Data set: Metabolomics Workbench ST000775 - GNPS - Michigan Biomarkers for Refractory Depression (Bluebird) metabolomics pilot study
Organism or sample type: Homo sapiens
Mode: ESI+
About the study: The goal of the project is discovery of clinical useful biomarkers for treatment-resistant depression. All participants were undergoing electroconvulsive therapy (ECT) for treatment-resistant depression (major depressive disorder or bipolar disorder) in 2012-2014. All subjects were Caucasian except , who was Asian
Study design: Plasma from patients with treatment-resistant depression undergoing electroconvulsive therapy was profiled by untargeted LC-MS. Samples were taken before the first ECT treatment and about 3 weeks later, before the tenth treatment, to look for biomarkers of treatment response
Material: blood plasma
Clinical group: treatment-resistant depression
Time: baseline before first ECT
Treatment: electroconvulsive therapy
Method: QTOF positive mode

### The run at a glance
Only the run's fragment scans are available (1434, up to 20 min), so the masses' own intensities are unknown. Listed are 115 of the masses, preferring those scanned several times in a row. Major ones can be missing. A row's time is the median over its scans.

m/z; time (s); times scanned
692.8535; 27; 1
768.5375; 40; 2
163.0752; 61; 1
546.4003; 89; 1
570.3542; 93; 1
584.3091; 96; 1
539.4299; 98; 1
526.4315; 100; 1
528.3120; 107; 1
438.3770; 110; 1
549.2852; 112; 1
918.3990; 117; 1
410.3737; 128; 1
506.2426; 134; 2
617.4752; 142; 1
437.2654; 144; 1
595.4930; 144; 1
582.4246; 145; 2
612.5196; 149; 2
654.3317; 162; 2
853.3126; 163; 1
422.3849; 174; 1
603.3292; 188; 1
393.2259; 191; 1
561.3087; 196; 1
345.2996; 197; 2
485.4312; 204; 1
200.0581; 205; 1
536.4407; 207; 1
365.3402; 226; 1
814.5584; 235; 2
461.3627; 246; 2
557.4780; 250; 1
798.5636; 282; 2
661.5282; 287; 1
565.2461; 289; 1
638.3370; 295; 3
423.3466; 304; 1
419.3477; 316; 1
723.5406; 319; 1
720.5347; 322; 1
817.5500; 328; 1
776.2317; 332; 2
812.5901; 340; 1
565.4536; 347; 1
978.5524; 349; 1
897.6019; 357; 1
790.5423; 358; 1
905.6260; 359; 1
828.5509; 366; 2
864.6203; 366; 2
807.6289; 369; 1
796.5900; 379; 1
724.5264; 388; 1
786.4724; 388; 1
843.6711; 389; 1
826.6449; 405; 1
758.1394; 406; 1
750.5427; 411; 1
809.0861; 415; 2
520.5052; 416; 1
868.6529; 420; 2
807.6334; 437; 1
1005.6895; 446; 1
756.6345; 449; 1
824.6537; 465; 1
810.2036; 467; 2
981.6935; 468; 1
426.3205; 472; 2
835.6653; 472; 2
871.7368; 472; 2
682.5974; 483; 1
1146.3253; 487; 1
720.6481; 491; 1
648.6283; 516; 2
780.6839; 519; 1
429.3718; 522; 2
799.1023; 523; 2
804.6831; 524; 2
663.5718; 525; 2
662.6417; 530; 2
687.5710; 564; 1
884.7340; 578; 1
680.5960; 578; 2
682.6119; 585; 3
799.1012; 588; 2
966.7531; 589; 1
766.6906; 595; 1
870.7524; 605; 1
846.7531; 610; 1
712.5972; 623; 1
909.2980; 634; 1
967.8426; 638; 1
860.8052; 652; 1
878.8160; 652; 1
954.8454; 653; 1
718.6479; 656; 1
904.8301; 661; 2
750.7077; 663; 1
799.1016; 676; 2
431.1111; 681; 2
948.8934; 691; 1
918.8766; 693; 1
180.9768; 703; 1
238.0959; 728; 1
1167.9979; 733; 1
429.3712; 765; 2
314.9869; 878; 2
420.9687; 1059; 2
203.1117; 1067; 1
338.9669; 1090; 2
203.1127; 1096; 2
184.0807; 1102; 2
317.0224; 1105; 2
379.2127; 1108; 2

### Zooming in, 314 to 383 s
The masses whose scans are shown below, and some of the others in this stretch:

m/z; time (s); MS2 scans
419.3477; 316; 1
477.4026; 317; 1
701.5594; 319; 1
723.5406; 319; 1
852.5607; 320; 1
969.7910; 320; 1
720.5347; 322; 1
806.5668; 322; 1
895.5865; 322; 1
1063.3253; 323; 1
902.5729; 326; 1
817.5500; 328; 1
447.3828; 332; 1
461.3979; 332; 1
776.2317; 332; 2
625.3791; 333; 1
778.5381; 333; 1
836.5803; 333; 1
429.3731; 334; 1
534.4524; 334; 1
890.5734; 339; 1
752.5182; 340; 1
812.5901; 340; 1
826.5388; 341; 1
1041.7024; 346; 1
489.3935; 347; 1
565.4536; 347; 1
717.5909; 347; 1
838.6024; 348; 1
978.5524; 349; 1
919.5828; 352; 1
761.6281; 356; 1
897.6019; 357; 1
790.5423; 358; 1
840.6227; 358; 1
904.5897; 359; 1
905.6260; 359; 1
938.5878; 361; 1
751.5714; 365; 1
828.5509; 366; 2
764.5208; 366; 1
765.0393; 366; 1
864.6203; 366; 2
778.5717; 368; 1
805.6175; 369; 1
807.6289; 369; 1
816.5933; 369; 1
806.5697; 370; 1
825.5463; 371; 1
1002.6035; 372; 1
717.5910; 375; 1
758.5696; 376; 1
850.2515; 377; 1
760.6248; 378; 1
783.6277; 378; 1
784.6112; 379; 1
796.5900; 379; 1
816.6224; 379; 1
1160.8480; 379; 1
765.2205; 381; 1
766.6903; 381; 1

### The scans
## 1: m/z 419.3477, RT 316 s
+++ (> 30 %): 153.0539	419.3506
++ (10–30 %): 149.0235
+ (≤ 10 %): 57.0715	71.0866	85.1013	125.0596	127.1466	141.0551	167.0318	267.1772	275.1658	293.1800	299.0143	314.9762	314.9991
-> Small ions: 85.1013 C6H13+, 71.0866 C5H11+. No formula scored well. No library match.

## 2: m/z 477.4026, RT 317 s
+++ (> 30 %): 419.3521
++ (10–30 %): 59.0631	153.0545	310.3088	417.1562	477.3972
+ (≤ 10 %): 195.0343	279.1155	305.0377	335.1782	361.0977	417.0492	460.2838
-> Formula candidates: C29H53N2O3+ 0.08. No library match.

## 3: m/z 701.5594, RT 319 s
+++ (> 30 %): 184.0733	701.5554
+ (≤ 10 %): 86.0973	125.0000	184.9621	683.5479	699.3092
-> SM 34:2;O2, C39H77N2O6P, [M+H]+; sphingomyelin by its class-specific fragments. Sum composition; the individual chains are not resolved.
Peaks:
125.0000 C2H6O4P+
184.0733 C5H15NO4P+
683.5479 C39H76N2O5P+ (loss of H2O)
701.5554 C39H78N2O6P+ precursor

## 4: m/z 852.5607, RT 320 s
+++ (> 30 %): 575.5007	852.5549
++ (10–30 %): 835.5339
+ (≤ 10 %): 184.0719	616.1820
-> Best ion formula, uncertain: C43H83NO13P+. This scan alone may not settle the call.

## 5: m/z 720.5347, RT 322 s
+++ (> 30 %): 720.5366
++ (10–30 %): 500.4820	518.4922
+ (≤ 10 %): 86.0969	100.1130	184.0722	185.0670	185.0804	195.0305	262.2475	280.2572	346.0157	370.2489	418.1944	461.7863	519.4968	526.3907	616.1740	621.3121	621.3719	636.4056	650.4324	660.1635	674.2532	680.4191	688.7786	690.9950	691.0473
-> Small ions: 100.1130 C6H14N+, 86.0969 C5H12N+. No formula scored well. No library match.

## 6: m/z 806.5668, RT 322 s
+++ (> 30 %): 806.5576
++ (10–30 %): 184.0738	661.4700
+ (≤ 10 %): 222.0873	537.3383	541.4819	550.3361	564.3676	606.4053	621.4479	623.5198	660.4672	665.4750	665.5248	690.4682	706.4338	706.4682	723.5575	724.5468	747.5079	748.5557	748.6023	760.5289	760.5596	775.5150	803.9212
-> [M+H]+ of PC 38:6, C46H80NO8P (rule-based lipid annotation).
Peaks:
184.0738 C5H15NO4P+
541.4819 C33H65O5+
564.3676 C28H55NO8P+
690.4682 C43H65NO4P+
724.5468 C45H75NO4P+

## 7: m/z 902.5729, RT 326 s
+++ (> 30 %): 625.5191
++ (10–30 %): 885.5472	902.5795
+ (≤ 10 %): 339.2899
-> C47H85NO13P+; most likely C47H81O13P as [M+NH4]+. No structure assigned.
Peaks:
339.2899 C21H39O3+
885.5472 C47H82O13P+ (loss of NH3)
902.5795 C47H85NO13P+ precursor

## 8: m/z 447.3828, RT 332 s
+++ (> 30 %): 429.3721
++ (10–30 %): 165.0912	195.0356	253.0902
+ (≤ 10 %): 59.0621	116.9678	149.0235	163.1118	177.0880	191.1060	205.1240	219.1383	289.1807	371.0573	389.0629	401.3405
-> [M+H]+ of C29H50O3; a weak lead is Tocopherylquinone, CC1=C(C)C(=O)C(CCC(C)(O)CCCC(C)CCCC(C)CCCC(C)C)=C(C)C1=O or something close to it. Likely class: Prenol lipids.
Peaks:
165.0912 C10H13O2+
205.1240 C13H17O2+
429.3721 C29H49O2+ (loss of H2O)
Possible structures for C29H50O3 [M+H]+ (probability):
Tocopherylquinone, CC1=C(C)C(=O)C(CCC(C)(O)CCCC(C)CCCC(C)CCCC(C)C)=C(C)C1=O 34%
Cc1c(C)c2c(c(C)c1O)CCC(C)(CCCC(C)CCCC(C)CCCC(C)(C)O)O2 21%
Cc1c(O)c(C)c2c(c1CO)OC(C)(CCCC(C)CCCC(C)CCCC(C)C)CC2 9%
Cc1c(C)c2c(c(C)c1O)CCC(C)(CCCC(C)CC(O)CC(C)CCCC(C)C)O2 8%
13-hydroxy-alpha-tocopherol, Cc1c(C)c2c(c(C)c1O)CCC(C)(CCCC(C)CCCC(C)CCCC(C)CO)O2 4%
other 24%

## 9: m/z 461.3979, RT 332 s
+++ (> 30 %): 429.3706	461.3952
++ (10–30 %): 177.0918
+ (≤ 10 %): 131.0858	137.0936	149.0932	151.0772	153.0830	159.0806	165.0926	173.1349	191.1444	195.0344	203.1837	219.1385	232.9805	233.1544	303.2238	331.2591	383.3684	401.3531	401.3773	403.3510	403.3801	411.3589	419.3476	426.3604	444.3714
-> Losses from the precursor: NH3 to 444.3714, C2H4O2 to 401.3773. Small ions: 131.0858 C10H11+. No formula scored well. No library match.

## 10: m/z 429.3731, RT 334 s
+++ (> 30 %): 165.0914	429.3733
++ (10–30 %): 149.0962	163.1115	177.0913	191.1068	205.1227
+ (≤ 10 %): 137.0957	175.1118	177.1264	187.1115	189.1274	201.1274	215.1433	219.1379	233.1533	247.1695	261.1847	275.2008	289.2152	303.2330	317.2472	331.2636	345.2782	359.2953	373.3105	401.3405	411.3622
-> Appears at about the same time as scan 8, and the two masses fit one molecule, C29H50O3, as [M+H]+ there and [M+H-H2O]+ here. That would make the ion C29H49O2+.
Peaks:
137.0957 C9H13O+
149.0962 C10H13O+
163.1115 C11H15O+
165.0914 C10H13O2+
175.1118 C12H15O+
177.0913 C11H13O2+
191.1068 C12H15O2+
201.1274 C14H17O+
205.1227 C13H17O2+
219.1379 C14H19O2+
233.1533 C15H21O2+
247.1695 C16H23O2+
275.2008 C18H27O2+
289.2152 C19H29O2+
303.2330 C20H31O2+
317.2472 C21H33O2+
373.3105 C25H41O2+ (loss of C4H8)
401.3405 C27H45O2+ (loss of C2H4)
411.3622 C29H47O+ (loss of H2O)
429.3733 C29H49O2+ precursor

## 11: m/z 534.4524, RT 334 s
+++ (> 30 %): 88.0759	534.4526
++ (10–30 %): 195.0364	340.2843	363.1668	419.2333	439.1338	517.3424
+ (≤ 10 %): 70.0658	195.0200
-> Best ion formula, uncertain: C33H60NO4+.
Peaks:
70.0658 C4H8N+
88.0759 C4H10NO+
340.2843 C20H38NO3+
534.4526 C33H60NO4+ precursor

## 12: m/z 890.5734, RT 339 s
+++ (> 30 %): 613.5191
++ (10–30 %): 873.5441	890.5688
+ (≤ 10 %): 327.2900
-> C46H85NO13P+; most likely C46H81O13P as [M+NH4]+. No structure assigned. Likely class: Glycerophospholipids.
Peaks:
327.2900 C20H39O3+
613.5191 C40H69O4+
890.5688 C46H85NO13P+ precursor

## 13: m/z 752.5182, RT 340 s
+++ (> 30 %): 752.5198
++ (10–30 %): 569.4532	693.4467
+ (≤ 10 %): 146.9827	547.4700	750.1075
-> C40H76NNaO8P+; most likely C40H76NO8P as [M+Na]+. No structure assigned. Likely class: Glycerophospholipids.
Peaks:
146.9827 C2H5NaO4P+
693.4467 C37H67NaO8P+ (loss of C3H9N)
752.5198 C40H76NNaO8P+ precursor

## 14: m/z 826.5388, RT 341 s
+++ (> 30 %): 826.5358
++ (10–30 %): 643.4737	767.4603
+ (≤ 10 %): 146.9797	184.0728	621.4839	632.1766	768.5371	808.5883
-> C46H78NNaO8P+; most likely C46H78NO8P as [M+Na]+. No structure assigned. Likely class: Glycerophospholipids.
Peaks:
767.4603 C43H69NaO8P+ (loss of C3H9N)
826.5358 C46H78NNaO8P+ precursor

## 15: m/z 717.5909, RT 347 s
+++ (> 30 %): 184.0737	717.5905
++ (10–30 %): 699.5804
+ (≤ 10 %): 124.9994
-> [M+H]+ of SM 35:1;O2, C40H81N2O6P (rule-based lipid annotation).
Peaks:
184.0737 C5H15NO4P+
699.5804 C40H80N2O5P+ (loss of H2O)
717.5905 C40H82N2O6P+ precursor

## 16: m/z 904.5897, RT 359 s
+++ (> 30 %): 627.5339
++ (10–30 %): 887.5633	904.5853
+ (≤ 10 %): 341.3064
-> C47H87NO13P+; most likely C47H83O13P as [M+NH4]+. No structure assigned. Likely class: Glycerophospholipids.
Peaks:
341.3064 C21H41O3+
627.5339 C41H71O4+
887.5633 C47H84O13P+ (loss of NH3)
904.5853 C47H87NO13P+ precursor

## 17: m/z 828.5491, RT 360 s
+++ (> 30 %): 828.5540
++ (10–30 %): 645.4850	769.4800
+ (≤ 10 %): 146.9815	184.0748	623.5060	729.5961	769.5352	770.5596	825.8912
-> C46H80NNaO8P+; most likely C46H80NO8P as [M+Na]+. No structure assigned. Likely class: Glycerophospholipids.
Peaks:
769.4800 C43H71NaO8P+ (loss of C3H9N)
828.5540 C46H80NNaO8P+ precursor

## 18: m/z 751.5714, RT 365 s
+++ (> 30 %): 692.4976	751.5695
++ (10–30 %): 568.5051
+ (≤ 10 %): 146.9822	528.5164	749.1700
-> Lipid SM 36:2;O2 (C41H81N2O6P, [M+Na]+); chains and positions are not fixed.
Peaks:
692.4976 C38H72NNaO6P+ (loss of C3H9N)
751.5695 C41H81N2NaO6P+ precursor

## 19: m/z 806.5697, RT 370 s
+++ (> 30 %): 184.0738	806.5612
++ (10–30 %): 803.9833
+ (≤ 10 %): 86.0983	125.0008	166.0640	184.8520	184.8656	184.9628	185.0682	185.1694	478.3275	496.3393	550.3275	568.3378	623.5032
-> Comes out with scan 17, and together they fit one molecule, C46H80NO8P, as [M+Na]+ there and [M+H]+ here. Lipid: PC 38:6 (C46H80NO8P, [M+H]+).
Peaks:
125.0008 C2H6O4P+
184.0738 C5H15NO4P+
478.3275 C24H49NO6P+
496.3393 C24H51NO7P+
550.3275 C30H49NO6P+

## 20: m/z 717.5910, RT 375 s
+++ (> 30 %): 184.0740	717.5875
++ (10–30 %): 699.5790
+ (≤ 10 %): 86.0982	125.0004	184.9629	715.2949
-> Fragments are those of a sphingomyelin. Mass fits SM 35:1;O2, C40H81N2O6P, as [M+H]+. Only the total of carbons and double bonds is known.
Peaks:
125.0004 C2H6O4P+
184.0740 C5H15NO4P+
699.5790 C40H80N2O5P+ (loss of H2O)
717.5875 C40H82N2O6P+ precursor

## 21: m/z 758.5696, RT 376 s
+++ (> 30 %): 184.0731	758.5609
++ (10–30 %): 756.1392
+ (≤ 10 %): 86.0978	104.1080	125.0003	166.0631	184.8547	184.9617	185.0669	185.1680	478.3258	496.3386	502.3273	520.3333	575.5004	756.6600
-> PC 34:2, C42H80NO8P, [M+H]+; phosphatidylcholine by its class-specific fragments.
Peaks:
125.0003 C2H6O4P+
184.0731 C5H15NO4P+
496.3386 C24H51NO7P+
502.3273 C26H49NO6P+

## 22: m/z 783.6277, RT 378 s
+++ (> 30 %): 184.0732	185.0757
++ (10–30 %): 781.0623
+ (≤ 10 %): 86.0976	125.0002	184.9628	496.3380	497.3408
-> Tentatively the lipid SM 40:4;O2 (C45H85N2O6P, [M+H]+). What was isolated is the M+2 isotope of that ion.

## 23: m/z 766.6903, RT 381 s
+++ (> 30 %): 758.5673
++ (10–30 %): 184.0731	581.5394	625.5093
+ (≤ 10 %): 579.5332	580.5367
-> Best ion formula, uncertain: C47H92NO6+. Much of the strong signal is not assigned to this ion.

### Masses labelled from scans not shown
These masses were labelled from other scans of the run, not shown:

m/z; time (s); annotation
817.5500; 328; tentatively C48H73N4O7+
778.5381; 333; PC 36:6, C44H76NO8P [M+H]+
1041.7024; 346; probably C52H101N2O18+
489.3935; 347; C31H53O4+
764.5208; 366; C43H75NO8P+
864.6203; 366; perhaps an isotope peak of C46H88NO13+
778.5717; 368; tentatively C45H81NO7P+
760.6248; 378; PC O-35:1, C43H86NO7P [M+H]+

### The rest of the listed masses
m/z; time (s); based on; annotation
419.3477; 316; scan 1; unknown
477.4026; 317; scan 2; unknown
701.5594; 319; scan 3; SM 34:2;O2, C39H77N2O6P [M+H]+
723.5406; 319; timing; probably [M+Na]+ of the molecule that gives 701.5594 (SM 34:2;O2)
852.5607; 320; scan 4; tentatively C43H83NO13P+
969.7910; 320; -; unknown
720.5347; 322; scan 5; unknown
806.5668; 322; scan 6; PC 38:6, C46H80NO8P [M+H]+
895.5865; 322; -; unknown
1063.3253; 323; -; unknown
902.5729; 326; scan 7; probably C47H81O13P [M+NH4]+
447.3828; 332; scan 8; tentatively Tocopherylquinone or an isomer, C29H50O3 [M+H]+
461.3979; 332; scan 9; unknown
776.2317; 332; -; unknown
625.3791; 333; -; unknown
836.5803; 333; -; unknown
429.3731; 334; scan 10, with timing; probably [M+H-H2O]+ of the molecule that gives 447.3828 (tentatively Tocopherylquinone or an isomer)
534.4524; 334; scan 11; tentatively C33H60NO4+
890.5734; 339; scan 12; probably C46H81O13P [M+NH4]+
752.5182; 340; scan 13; probably C40H76NO8P [M+Na]+
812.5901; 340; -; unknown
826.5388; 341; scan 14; probably C46H78NO8P [M+Na]+
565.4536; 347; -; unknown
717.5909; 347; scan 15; SM 35:1;O2, C40H81N2O6P [M+H]+
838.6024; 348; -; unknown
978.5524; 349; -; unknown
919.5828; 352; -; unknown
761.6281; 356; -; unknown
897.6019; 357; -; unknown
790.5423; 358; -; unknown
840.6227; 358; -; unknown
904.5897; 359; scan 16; probably C47H83O13P [M+NH4]+
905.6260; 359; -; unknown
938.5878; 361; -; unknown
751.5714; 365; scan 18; SM 36:2;O2, C41H81N2O6P [M+Na]+
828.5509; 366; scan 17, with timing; probably [M+Na]+ of the molecule that gives 806.5697 (PC 38:6)
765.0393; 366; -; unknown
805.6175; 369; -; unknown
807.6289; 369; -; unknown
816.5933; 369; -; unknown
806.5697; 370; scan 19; PC 38:6, C46H80NO8P [M+H]+
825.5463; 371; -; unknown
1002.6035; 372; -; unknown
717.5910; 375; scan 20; SM 35:1;O2, C40H81N2O6P [M+H]+
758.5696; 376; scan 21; PC 34:2, C42H80NO8P [M+H]+
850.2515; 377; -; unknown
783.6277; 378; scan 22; perhaps an isotope peak of C45H86N2O6P+
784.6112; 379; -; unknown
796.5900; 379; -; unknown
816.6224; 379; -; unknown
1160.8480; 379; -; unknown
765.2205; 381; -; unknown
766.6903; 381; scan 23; tentatively C47H92NO6+ (the spectrum may be mixed)

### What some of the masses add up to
- At 319 s, 2 masses probably come from one molecule, SM 34:2;O2 (C39H77N2O6P): 701.5594 [M+H]+ and 723.5406 [M+Na]+.
- At 332 s, 2 masses probably come from one molecule, tentatively Tocopherylquinone or an isomer (C29H50O3): 447.3828 [M+H]+ and 429.3731 [M+H-H2O]+.
- At 370 s, 2 masses probably come from one molecule, PC 38:6 (C46H80NO8P): 806.5697 [M+H]+ and 828.5509 [M+Na]+.